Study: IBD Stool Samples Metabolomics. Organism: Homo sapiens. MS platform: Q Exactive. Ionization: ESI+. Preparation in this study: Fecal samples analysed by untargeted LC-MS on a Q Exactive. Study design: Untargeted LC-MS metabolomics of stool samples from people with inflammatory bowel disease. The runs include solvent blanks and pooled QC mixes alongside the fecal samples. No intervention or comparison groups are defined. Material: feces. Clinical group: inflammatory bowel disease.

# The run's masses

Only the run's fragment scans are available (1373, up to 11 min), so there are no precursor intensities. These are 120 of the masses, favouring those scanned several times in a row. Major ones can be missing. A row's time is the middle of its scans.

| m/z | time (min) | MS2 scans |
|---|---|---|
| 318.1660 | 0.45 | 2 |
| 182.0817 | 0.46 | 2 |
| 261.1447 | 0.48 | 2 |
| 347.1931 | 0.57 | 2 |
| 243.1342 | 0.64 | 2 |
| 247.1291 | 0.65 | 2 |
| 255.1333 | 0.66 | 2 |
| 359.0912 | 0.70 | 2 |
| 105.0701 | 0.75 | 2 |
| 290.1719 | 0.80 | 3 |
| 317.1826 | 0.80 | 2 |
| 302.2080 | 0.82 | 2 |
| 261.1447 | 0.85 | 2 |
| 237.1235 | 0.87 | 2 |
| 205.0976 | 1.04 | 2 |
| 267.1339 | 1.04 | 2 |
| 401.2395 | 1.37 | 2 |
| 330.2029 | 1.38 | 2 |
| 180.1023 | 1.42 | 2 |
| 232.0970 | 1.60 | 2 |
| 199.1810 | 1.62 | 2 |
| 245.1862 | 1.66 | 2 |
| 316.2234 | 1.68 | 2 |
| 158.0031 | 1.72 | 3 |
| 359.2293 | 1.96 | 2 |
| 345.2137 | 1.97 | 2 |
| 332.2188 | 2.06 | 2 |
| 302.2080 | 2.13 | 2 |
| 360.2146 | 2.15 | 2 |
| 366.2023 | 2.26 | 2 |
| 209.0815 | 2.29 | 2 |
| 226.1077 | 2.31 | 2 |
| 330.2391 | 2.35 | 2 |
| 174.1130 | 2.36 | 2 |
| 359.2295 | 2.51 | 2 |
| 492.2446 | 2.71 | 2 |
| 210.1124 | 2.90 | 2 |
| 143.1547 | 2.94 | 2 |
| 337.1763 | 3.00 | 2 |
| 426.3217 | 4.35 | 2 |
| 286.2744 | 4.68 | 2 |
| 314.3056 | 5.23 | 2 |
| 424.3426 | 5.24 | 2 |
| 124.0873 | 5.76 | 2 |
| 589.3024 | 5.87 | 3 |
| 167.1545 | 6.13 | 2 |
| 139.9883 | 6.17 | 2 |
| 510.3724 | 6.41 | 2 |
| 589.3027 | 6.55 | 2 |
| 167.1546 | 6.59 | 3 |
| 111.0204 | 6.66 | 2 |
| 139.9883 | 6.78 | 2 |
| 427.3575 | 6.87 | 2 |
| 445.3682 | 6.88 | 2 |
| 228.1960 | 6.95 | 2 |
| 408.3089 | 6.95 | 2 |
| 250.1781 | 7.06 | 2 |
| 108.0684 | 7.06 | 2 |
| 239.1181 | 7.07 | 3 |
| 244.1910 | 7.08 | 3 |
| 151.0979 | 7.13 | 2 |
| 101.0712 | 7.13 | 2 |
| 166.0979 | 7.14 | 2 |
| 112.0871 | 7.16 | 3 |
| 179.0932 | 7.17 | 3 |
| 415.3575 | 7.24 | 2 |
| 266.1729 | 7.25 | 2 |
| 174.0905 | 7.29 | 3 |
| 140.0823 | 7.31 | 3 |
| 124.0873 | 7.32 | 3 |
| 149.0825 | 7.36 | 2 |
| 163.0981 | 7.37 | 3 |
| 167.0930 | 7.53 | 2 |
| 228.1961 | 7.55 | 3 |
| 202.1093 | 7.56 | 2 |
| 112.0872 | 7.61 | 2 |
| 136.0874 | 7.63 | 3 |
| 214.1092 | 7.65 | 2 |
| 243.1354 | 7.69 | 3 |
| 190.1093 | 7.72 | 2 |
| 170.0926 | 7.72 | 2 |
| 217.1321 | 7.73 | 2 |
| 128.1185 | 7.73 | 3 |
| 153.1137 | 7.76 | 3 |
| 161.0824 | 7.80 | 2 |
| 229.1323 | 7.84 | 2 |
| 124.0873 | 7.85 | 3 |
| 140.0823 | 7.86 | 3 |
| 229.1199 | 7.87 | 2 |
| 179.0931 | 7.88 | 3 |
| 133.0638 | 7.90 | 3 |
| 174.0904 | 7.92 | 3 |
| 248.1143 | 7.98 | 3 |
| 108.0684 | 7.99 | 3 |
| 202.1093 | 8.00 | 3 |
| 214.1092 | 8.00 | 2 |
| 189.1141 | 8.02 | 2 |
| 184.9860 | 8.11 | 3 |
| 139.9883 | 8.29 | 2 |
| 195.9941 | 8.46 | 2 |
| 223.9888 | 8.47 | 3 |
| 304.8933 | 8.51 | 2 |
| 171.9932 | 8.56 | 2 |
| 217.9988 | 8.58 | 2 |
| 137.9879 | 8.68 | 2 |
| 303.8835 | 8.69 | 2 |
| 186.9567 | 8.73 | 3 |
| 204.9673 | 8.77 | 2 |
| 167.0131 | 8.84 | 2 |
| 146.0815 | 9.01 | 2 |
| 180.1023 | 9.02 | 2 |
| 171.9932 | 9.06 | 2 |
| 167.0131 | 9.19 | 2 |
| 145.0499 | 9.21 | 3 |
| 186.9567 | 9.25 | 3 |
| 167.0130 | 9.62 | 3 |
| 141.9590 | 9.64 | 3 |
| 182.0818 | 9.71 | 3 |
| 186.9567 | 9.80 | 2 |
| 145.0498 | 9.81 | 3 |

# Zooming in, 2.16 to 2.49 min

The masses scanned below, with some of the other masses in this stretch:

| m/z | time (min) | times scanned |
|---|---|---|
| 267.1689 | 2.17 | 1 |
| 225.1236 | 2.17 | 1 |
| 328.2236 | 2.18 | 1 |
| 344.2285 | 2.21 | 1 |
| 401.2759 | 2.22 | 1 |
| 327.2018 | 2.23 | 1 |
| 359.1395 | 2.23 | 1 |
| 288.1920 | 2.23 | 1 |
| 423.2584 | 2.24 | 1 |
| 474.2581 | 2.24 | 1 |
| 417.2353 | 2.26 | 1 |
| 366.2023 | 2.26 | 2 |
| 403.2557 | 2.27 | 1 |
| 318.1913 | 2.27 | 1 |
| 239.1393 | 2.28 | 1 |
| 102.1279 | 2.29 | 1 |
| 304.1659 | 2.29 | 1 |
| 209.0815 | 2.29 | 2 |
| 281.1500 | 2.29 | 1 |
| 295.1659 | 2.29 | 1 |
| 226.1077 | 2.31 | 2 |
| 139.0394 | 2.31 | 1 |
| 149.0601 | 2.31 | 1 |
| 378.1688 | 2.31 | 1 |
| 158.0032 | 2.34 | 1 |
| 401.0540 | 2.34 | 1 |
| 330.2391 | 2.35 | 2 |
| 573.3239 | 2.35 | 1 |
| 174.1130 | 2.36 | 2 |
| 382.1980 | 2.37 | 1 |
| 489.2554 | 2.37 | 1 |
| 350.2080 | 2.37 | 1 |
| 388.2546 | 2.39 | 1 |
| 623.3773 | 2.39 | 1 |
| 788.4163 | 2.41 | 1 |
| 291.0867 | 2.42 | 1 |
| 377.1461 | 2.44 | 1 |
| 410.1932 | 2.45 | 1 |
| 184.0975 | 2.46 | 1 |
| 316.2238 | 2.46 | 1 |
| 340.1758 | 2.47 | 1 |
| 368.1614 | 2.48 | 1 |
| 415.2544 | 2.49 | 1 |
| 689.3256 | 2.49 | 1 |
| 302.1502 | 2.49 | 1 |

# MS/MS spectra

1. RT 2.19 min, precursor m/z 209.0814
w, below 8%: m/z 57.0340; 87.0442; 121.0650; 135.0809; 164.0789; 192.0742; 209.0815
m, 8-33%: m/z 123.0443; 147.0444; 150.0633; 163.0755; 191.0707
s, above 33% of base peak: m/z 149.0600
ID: Composition C11H13O4+; not identified further.
Annotated peaks:
  209.0815 precursor
  191.0707 C11H11O3+ (loss of H2O)
  163.0755 C10H11O2+ (loss of CH2O2)
  149.0600 C9H9O2+ (loss of C2H4O2)
  147.0444 C9H7O2+ (loss of C2H6O2)
  123.0443 C7H7O2+ (loss of C4H6O2)
  121.0650 C8H9O+ (loss of C3H4O3)

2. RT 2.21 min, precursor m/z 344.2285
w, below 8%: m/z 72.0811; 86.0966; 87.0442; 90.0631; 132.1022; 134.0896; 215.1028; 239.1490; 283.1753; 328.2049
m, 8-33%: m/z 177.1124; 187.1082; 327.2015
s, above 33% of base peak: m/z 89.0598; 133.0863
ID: C14H30O8, seen as [M+NH4]+; assigned to heptaethylene glycol, OCCOCCOCCOCCOCCOCCOCCO. Class: Organooxygen compounds.
Ranked candidates for C14H30O8 [M+NH4]+:
  heptaethylene glycol, OCCOCCOCCOCCOCCOCCOCCO (0.95)
  other (0.05)
Annotated peaks:
  327.2015 C14H31O8+ (loss of NH3)
  177.1124 C8H17O4+ from *CCOCCOCCOCCO
  133.0863 C6H13O3+ from *CCOCCOCCO
  89.0598 C4H9O2+ from *CCOCCO

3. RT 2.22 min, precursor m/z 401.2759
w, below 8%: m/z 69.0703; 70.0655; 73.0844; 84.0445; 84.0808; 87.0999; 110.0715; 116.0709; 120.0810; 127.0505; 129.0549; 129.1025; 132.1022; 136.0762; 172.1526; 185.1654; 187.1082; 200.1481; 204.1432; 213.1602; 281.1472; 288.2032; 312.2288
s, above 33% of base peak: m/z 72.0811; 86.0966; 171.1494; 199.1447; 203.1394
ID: C19H37N4O5+; most likely C19H36N4O5 as [M+H]+. No structure assigned.
Ranked candidates for C19H36N4O5 [M+H]+:
  CCC(C)C(NC(=O)C(NC(=O)C(N)C(C)C)C(C)C)C(=O)NC(C)C(=O)O (0.13)
  CCC(C)C(NC(=O)C(C)NC(=O)C(NC(=O)C(N)C(C)C)C(C)C)C(=O)O (in silico) (0.06)
  CC(C)CC(NC(=O)C(C)NC(=O)C(NC(=O)C(N)C(C)C)C(C)C)C(=O)O (in silico) (0.05)
  other (0.76)
Annotated peaks:
  203.1394 C9H19N2O3+
  199.1447 C10H19N2O2+
  185.1654 C10H21N2O+
  171.1494 C9H19N2O+
  120.0810 C8H10N+
  86.0966 C5H12N+
  72.0811 C4H10N+
  70.0655 C4H8N+

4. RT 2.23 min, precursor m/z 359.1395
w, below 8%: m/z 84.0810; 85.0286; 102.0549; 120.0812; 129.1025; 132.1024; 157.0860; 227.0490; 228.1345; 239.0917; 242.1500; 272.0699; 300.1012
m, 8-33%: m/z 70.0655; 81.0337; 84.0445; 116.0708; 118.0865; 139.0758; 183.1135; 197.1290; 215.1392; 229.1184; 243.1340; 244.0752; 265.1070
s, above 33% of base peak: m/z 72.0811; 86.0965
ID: Small ions: 157.0860 C8H13O3+, 139.0758 C8H11O2+, 132.1024 C6H14NO2+, 129.1025 C6H13N2O+, 120.0812 C8H10N+, 118.0865 C5H12NO2+, 116.0708 C5H10NO2+, 102.0549 C4H8NO2+, 86.0965 C5H12N+, 85.0286 C4H5O2+, 84.0810 C5H10N+, 84.0445 C4H6NO+, 81.0337 C5H5O+, 72.0811 C4H10N+, 70.0655 C4H8N+. Commonly read as 86.0965 (leucine or isoleucine immonium), 70.0655 (proline immonium), though other structures fit.

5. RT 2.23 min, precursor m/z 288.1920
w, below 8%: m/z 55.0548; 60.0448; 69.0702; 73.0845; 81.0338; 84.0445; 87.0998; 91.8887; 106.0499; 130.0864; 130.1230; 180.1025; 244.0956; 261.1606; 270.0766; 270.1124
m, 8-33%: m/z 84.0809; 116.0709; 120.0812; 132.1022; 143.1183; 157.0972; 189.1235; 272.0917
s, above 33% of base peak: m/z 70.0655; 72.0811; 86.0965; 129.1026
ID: C13H26N3O4+; most likely C13H25N3O4 as [M+H]+. No structure assigned.
Ranked candidates for C13H25N3O4 [M+H]+:
  Gly-Ile-Val, CCC(C)C(NC(=O)CN)C(=O)NC(C(=O)O)C(C)C (0.07)
  Gly-Val-Ile, CCC(C)C(NC(=O)C(NC(=O)CN)C(C)C)C(=O)O (0.06)
  other (0.87)
Annotated peaks:
  189.1235 C8H17N2O3+ (loss of C5H9NO)
  180.1025 C10H14NO2+
  157.0972 C7H13N2O2+
  143.1183 C7H15N2O+
  132.1022 C6H14NO2+
  130.1230 C7H16NO+
  130.0864 C6H12NO2+
  129.1026 C6H13N2O+
  120.0812 C8H10N+
  116.0709 C5H10NO2+
  106.0499 C3H8NO3+
  86.0965 C5H12N+
  84.0809 C5H10N+
  84.0445 C4H6NO+
  81.0338 C5H5O+
  72.0811 C4H10N+
  70.0655 C4H8N+
  69.0702 C5H9+
  60.0448 C2H6NO+
  55.0548 C4H7+

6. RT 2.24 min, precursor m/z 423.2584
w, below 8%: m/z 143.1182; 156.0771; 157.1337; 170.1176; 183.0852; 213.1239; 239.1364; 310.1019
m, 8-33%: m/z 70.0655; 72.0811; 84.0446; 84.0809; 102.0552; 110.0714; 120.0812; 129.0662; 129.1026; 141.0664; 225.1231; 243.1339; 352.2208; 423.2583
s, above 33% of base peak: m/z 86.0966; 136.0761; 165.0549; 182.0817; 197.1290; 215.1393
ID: Appears at about the same time as scan 3, and the two masses fit one molecule, C19H36N4O5, as [M+H]+ there and [M+Na]+ here. The ion is then C19H36N4NaO5+.
Annotated peaks:
  423.2583 precursor
  352.2208 C16H31N3NaO4+ (loss of C3H5NO)
  243.1339 C11H19N2O4+
  225.1231 C11H17N2O3+
  215.1393 C10H19N2O3+
  213.1239 C10H17N2O3+
  197.1290 C10H17N2O2+
  182.0817 C9H12NO3+
  170.1176 C9H16NO2+
  165.0549 C9H9O3+
  157.1337 C8H17N2O+
  156.0771 C6H10N3O2+
  143.1182 C7H15N2O+
  141.0664 C6H9N2O2+
  136.0761 C8H10NO+
  129.1026 C6H13N2O+
  129.0662 C5H9N2O2+
  120.0812 C8H10N+
  110.0714 C5H8N3+
  102.0552 C4H8NO2+
  86.0966 C5H12N+
  84.0809 C5H10N+
  84.0446 C4H6NO+
  72.0811 C4H10N+
  70.0655 C4H8N+

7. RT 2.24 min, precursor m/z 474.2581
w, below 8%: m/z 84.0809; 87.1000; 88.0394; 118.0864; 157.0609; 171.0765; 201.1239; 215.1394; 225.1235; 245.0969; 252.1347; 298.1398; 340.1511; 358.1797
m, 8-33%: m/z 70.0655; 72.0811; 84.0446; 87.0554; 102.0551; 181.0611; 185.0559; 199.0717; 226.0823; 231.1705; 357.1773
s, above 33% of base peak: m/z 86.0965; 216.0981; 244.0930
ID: C20H36N5O8+; most likely C20H35N5O8 as [M+H]+. No structure assigned. Class: Polypeptides.
Ranked candidates for C20H35N5O8 [M+H]+:
  CC(C)CC(NC(=O)C(CCC(=O)O)NC(=O)C(N)CC(N)=O)C(=O)NC(C(=O)O)C(C)C (in silico) (0.10)
  CCC(C)C(NC(=O)C(CCC(=O)O)NC(=O)C(N)CC(N)=O)C(=O)NC(C(=O)O)C(C)C (in silico) (0.03)
  other (0.87)
Annotated peaks:
  357.1773 C15H25N4O6+
  340.1511 C15H22N3O6+
  298.1398 C13H20N3O5+
  244.0930 C9H14N3O5+
  231.1705 C11H23N2O3+
  226.0823 C9H12N3O4+
  225.1235 C11H17N2O3+
  216.0981 C8H14N3O4+
  215.1394 C10H19N2O3+
  201.1239 C9H17N2O3+
  199.0717 C8H11N2O4+
  185.0559 C7H9N2O4+
  181.0611 C8H9N2O3+
  171.0765 C7H11N2O3+
  157.0609 C6H9N2O3+
  118.0864 C5H12NO2+
  102.0551 C4H8NO2+
  88.0394 C3H6NO2+
  87.0554 C3H7N2O+
  86.0965 C5H12N+
  84.0446 C4H6NO+
  72.0811 C4H10N+
  70.0655 C4H8N+

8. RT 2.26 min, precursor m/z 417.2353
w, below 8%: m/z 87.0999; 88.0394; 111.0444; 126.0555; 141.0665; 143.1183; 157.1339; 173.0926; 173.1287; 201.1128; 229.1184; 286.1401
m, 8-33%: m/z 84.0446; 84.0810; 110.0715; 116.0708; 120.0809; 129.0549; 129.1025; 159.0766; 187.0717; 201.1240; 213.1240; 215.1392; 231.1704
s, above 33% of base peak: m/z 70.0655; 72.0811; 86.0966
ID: C18H33N4O7+; most likely C18H32N4O7 as [M+H]+. No structure assigned.
Annotated peaks:
  286.1401 C12H20N3O5+
  231.1704 C11H23N2O3+
  229.1184 C10H17N2O4+
  215.1392 C10H19N2O3+
  213.1240 C10H17N2O3+
  201.1240 C9H17N2O3+
  201.1128 C10H17O4+
  187.0717 C7H11N2O4+
  173.1287 C8H17N2O2+
  173.0926 C7H13N2O3+
  159.0766 C6H11N2O3+
  157.1339 C8H17N2O+
  143.1183 C7H15N2O+
  141.0665 C6H9N2O2+
  129.1025 C6H13N2O+
  129.0549 C6H9O3+
  126.0555 C6H8NO2+
  120.0809 C8H10N+
  116.0708 C5H10NO2+
  111.0444 C6H7O2+
  110.0715 C5H8N3+
  88.0394 C3H6NO2+
  86.0966 C5H12N+
  84.0810 C5H10N+
  84.0446 C4H6NO+
  72.0811 C4H10N+
  70.0655 C4H8N+

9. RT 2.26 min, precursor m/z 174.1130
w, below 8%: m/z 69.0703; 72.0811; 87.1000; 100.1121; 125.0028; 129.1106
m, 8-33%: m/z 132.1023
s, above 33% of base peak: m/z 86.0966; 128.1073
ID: Level 2: N-acetyl-l-leucine | C8H15NO3 | [M+H]+ | CC(=O)NC(CC(C)C)C(=O)O The isomer N-Acetyl-D-allo-isoleucine (CCC(C)C(N=C(C)O)C(=O)O) fits about as well. (Carboxylic acids and derivatives).
Annotated peaks:
  132.1023 C6H14NO2+ (loss of C2H2O)
  128.1073 C7H14NO+ (loss of CH2O2)
  86.0966 C5H12N+ (loss of C3H4O3)

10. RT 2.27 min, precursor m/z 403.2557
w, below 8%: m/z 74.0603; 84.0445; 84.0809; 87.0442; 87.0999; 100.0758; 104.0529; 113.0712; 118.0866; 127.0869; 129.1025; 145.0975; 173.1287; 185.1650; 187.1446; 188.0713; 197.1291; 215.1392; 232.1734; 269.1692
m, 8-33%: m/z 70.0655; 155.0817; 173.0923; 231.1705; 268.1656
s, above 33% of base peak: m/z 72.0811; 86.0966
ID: C18H35N4O6+; most likely C18H34N4O6 as [M+H]+. No structure assigned.
Annotated peaks:
  268.1656 C13H22N3O3+
  231.1705 C11H23N2O3+
  215.1392 C10H19N2O3+
  187.1446 C9H19N2O2+
  173.0923 C7H13N2O3+
  155.0817 C7H11N2O2+
  145.0975 C6H13N2O2+
  100.0758 C5H10NO+
  87.0442 C4H7O2+
  86.0966 C5H12N+
  72.0811 C4H10N+
  70.0655 C4H8N+

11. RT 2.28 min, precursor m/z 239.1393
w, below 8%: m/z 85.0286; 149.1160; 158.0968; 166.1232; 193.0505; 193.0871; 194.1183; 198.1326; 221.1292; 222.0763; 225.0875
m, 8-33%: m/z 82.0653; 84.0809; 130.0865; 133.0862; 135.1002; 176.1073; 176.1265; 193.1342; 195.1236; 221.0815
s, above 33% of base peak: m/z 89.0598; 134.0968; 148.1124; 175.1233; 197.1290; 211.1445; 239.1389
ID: Ion formula probably C12H19N2O3+. Class: Carboxylic acids and derivatives.
Ranked candidates for C12H18N2O3 [M+H]+:
  2-amino-6-(2-formyl-5-methylpyrrol-1-yl)hexanoic acid, Cc1ccc(C=O)n1CCCCC(N)C(=O)O (in silico) (0.19)
  other (0.81)
Annotated peaks:
  239.1389 precursor
  221.1292 C12H17N2O2+ (loss of H2O)
  211.1445 C11H19N2O2+ (loss of CO)
  197.1290 C10H17N2O2+ (loss of C2H2O)
  194.1183 C11H16NO2+ (loss of CH3NO)
  193.1342 C11H17N2O+ (loss of CH2O2)
  193.0871 C11H13O3+ (loss of CH6N2)
  176.1073 C11H14NO+ (loss of CH5NO2)
  175.1233 C11H15N2+ (loss of CH2O2 + H2O)
  166.1232 C10H16NO+ (loss of C2H3NO2)
  158.0968 C11H12N+
  148.1124 C10H14N+ (loss of C2H5NO3)
  134.0968 C9H12N+
  130.0865 C6H12NO2+
  85.0286 C4H5O2+
  84.0809 C5H10N+
  82.0653 C5H8N+

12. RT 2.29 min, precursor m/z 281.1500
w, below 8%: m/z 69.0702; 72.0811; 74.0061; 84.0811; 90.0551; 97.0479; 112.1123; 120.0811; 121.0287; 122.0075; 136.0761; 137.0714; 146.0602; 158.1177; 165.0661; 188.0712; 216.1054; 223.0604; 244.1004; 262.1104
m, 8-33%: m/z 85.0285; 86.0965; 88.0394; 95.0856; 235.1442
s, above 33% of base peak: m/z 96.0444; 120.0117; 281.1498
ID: Ion formula probably C14H21N2O4+. Class: Carboxylic acids and derivatives.
Annotated peaks:
  281.1498 precursor
  235.1442 C13H19N2O2+ (loss of CH2O2)
  188.0712 C11H10NO2+
  165.0661 C8H9N2O2+
  158.1177 C8H16NO2+
  146.0602 C9H8NO+
  137.0714 C7H9N2O+
  136.0761 C8H10NO+
  121.0287 C7H5O2+
  120.0811 C8H10N+
  112.1123 C7H14N+
  96.0444 C5H6NO+
  95.0856 C7H11+
  90.0551 C3H8NO2+
  88.0394 C3H6NO2+
  86.0965 C5H12N+
  85.0285 C4H5O2+
  84.0811 C5H10N+
  72.0811 C4H10N+
  69.0702 C5H9+

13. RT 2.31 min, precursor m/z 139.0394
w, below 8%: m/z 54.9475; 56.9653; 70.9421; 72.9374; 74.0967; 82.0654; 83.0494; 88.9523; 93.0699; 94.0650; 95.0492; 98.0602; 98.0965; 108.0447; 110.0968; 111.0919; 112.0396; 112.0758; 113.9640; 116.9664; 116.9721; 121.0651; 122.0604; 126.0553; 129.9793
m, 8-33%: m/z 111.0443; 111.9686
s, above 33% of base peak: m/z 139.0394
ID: Ion formula probably C7H7O3+. Possibly formed in the source.

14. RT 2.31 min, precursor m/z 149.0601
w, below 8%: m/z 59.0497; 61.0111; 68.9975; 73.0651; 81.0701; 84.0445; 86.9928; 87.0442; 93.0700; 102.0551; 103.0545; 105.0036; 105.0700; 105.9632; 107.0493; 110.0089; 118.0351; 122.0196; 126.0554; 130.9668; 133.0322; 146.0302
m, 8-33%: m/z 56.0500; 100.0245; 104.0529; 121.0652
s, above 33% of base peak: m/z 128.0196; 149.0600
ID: Ion formula probably C9H9O2+. The call may need more than this one scan.

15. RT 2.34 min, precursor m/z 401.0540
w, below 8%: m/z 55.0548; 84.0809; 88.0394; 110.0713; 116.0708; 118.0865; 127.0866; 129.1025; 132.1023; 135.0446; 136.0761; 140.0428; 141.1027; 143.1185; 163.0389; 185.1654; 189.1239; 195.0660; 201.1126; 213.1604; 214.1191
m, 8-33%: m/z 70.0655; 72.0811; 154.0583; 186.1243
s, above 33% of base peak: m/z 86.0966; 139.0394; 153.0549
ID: Small ions: 153.0549 C8H9O3+, 139.0394 C7H7O3+, 129.1025 C6H13N2O+, 86.0966 C5H12N+, 84.0809 C5H10N+, 72.0811 C4H10N+, 70.0655 C4H8N+. Commonly read as 86.0966 (leucine or isoleucine immonium), though other structures fit.

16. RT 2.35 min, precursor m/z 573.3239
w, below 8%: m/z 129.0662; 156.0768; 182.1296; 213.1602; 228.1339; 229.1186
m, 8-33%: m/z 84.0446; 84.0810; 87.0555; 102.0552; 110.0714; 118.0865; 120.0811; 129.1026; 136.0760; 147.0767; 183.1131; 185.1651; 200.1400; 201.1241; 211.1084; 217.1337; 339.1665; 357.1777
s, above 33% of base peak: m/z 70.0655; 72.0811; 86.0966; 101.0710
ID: Ion formula probably C25H45N6O9+. This ion alone may not settle the call.
Annotated peaks:
  357.1777 C15H25N4O6+
  229.1186 C10H17N2O4+
  228.1339 C10H18N3O3+
  217.1337 C13H17N2O+
  213.1602 C11H21N2O2+
  211.1084 C10H15N2O3+
  201.1241 C9H17N2O3+
  200.1400 C9H18N3O2+
  185.1651 C10H21N2O+
  183.1131 C9H15N2O2+
  182.1296 C9H16N3O+
  156.0768 C6H10N3O2+
  147.0767 C5H11N2O3+
  136.0760 C8H10NO+
  129.1026 C6H13N2O+
  129.0662 C5H9N2O2+
  120.0811 C8H10N+
  118.0865 C5H12NO2+
  110.0714 C5H8N3+
  102.0552 C4H8NO2+
  101.0710 C4H9N2O+
  87.0555 C3H7N2O+
  86.0966 C5H12N+
  84.0810 C5H10N+
  84.0446 C4H6NO+
  72.0811 C4H10N+
  70.0655 C4H8N+

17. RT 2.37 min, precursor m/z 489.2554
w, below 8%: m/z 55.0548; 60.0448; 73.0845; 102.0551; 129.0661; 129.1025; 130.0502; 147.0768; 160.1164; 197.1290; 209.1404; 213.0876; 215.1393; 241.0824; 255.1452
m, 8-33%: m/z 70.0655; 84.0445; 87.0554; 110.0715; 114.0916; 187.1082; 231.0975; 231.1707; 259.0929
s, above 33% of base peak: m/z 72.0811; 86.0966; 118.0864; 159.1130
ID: Ion formula probably C21H37N4O9+. Class: Polypeptides. This scan alone may not settle the call.
Annotated peaks:
  259.0929 C10H15N2O6+
  241.0824 C10H13N2O5+
  231.1707 C11H23N2O3+
  231.0975 C9H15N2O5+
  215.1393 C10H19N2O3+
  213.0876 C9H13N2O4+
  187.1082 C8H15N2O3+
  159.1130 C7H15N2O2+
  130.0502 C5H8NO3+
  129.1025 C6H13N2O+
  118.0864 C5H12NO2+
  114.0916 C6H12NO+
  110.0715 C5H8N3+
  102.0551 C4H8NO2+
  87.0554 C3H7N2O+
  86.0966 C5H12N+
  84.0445 C4H6NO+
  72.0811 C4H10N+
  70.0655 C4H8N+
  60.0448 C2H6NO+
  55.0548 C4H7+

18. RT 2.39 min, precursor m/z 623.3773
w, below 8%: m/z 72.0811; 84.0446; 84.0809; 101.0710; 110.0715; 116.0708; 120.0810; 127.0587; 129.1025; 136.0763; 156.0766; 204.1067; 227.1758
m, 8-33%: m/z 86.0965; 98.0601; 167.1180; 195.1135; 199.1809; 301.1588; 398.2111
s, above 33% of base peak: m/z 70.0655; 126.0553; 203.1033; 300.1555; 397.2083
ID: C30H51N6O8+; most likely C30H50N6O8 as [M+H]+. No structure assigned. Class: Polypeptides.
Annotated peaks:
  397.2083 C18H29N4O6+
  300.1555 C13H22N3O5+
  227.1758 C12H23N2O2+
  203.1033 C8H15N2O4+
  199.1809 C11H23N2O+
  195.1135 C10H15N2O2+
  167.1180 C9H15N2O+
  136.0763 C8H10NO+
  129.1025 C6H13N2O+
  126.0553 C6H8NO2+
  120.0810 C8H10N+
  110.0715 C5H8N3+
  98.0601 C5H8NO+
  86.0965 C5H12N+
  72.0811 C4H10N+
  70.0655 C4H8N+

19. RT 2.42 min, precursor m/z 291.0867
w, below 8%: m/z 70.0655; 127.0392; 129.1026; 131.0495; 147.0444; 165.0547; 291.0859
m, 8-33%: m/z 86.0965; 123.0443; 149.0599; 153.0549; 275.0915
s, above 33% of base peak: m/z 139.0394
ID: Level 3: C15H14O6 | [M+H]+ | epicatechin or isomer | Oc1cc(O)c2c(c1)OC(c1ccc(O)c(O)c1)C(O)C2 The spectrum does not separate it from 3`,4,4`,5,7-Pentahydroxyflavan (Oc1cc(O)c2c(c1)OC(c1ccc(O)c(O)c1)CC2O). (Phenylpropanoids and polyketides > Flavonoids).
Annotated peaks:
  291.0859 precursor
  165.0547 C9H9O3+
  147.0444 C9H7O2+
  139.0394 C7H7O3+
  123.0443 C7H7O2+

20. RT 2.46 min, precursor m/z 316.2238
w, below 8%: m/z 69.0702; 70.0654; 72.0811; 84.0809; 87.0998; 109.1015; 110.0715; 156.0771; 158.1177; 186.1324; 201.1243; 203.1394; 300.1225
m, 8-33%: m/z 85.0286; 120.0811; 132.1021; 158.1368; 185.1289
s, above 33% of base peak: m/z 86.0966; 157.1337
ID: C15H30N3O4+; most likely C15H29N3O4 as [M+H]+. No structure assigned.
Ranked candidates for C15H29N3O4 [M+H]+:
  Ala-Ile-Ile, CCC(C)C(NC(=O)C(NC(=O)C(C)N)C(C)CC)C(=O)O (0.08)
  Ala-Ile-Leu, CCC(C)C(NC(=O)C(C)N)C(=O)NC(CC(C)C)C(=O)O (0.06)
  Ala-Leu-Ile, CCC(C)C(NC(=O)C(CC(C)C)NC(=O)C(C)N)C(=O)O (0.05)
  Ala-Leu-Leu, CC(C)CC(NC(=O)C(CC(C)C)NC(=O)C(C)N)C(=O)O (0.03)
  other (0.78)
Annotated peaks:
  185.1289 C9H17N2O2+
  158.1177 C8H16NO2+
  157.1337 C8H17N2O+
  132.1021 C6H14NO2+
  120.0811 C8H10N+
  109.1015 C8H13+
  86.0966 C5H12N+
  85.0286 C4H5O2+
  84.0809 C5H10N+
  72.0811 C4H10N+
  70.0654 C4H8N+
  69.0702 C5H9+

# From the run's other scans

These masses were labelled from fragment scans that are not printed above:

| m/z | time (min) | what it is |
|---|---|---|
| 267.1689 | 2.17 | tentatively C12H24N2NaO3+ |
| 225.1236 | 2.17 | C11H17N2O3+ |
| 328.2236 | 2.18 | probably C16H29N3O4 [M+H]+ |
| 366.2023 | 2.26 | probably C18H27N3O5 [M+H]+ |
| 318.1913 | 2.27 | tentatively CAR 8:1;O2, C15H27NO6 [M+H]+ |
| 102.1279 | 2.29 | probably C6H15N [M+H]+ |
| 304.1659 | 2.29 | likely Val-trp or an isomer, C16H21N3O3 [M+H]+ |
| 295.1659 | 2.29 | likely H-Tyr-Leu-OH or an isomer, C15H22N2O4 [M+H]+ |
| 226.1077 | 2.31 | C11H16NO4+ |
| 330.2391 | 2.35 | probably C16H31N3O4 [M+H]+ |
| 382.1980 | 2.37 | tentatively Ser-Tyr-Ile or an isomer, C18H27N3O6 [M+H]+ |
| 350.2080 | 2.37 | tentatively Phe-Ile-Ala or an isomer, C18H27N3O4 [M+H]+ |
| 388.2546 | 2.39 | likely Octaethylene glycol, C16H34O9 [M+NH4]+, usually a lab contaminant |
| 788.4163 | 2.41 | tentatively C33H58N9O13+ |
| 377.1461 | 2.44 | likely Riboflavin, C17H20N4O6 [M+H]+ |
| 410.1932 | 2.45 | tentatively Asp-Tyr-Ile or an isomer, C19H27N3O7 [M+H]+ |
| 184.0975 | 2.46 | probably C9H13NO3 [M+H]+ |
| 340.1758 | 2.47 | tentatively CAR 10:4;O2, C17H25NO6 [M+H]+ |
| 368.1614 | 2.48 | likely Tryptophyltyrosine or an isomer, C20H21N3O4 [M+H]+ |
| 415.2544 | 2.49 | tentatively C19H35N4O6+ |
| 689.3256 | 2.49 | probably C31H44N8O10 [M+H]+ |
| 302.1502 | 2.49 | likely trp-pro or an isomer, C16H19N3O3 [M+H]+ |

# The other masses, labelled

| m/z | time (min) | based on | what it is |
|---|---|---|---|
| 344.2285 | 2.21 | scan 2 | heptaethylene glycol, C14H30O8 [M+NH4]+, usually a lab contaminant |
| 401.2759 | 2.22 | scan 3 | probably C19H36N4O5 [M+H]+ |
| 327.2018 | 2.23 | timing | probably [M+H]+ of the molecule that gives 344.2285 (heptaethylene glycol), usually a lab contaminant |
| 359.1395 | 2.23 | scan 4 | unknown |
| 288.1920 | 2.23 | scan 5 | probably C13H25N3O4 [M+H]+ |
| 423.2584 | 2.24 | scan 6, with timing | probably [M+Na]+ of the molecule that gives 401.2759 (C19H36N4O5) |
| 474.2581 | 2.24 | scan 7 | probably C20H35N5O8 [M+H]+ |
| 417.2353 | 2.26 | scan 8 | probably C18H32N4O7 [M+H]+ |
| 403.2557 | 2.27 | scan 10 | probably C18H34N4O6 [M+H]+ |
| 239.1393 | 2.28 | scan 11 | tentatively C12H19N2O3+ |
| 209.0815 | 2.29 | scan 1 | C11H13O4+ |
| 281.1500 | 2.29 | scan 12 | tentatively C14H21N2O4+ |
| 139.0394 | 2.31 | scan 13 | tentatively C7H7O3+ |
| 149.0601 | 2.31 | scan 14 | tentatively C9H9O2+ |
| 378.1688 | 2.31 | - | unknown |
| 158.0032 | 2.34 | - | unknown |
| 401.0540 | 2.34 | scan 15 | unknown |
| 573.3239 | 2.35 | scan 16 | tentatively C25H45N6O9+ |
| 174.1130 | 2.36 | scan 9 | putatively N-acetyl-l-leucine or an isomer, C8H15NO3 [M+H]+ |
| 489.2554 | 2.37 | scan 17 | tentatively C21H37N4O9+ |
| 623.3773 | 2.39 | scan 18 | probably C30H50N6O8 [M+H]+ |
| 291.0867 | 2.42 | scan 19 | tentatively epicatechin or an isomer, C15H14O6 [M+H]+ |
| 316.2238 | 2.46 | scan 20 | probably C15H29N3O4 [M+H]+ |

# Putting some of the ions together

- At 2.21 min, 2 masses probably come from one molecule, heptaethylene glycol (C14H30O8), usually a lab contaminant: 344.2285 [M+NH4]+ and 327.2018 [M+H]+.
- At 2.22 min, 2 masses probably come from one molecule, C19H36N4O5: 401.2759 [M+H]+ and 423.2584 [M+Na]+.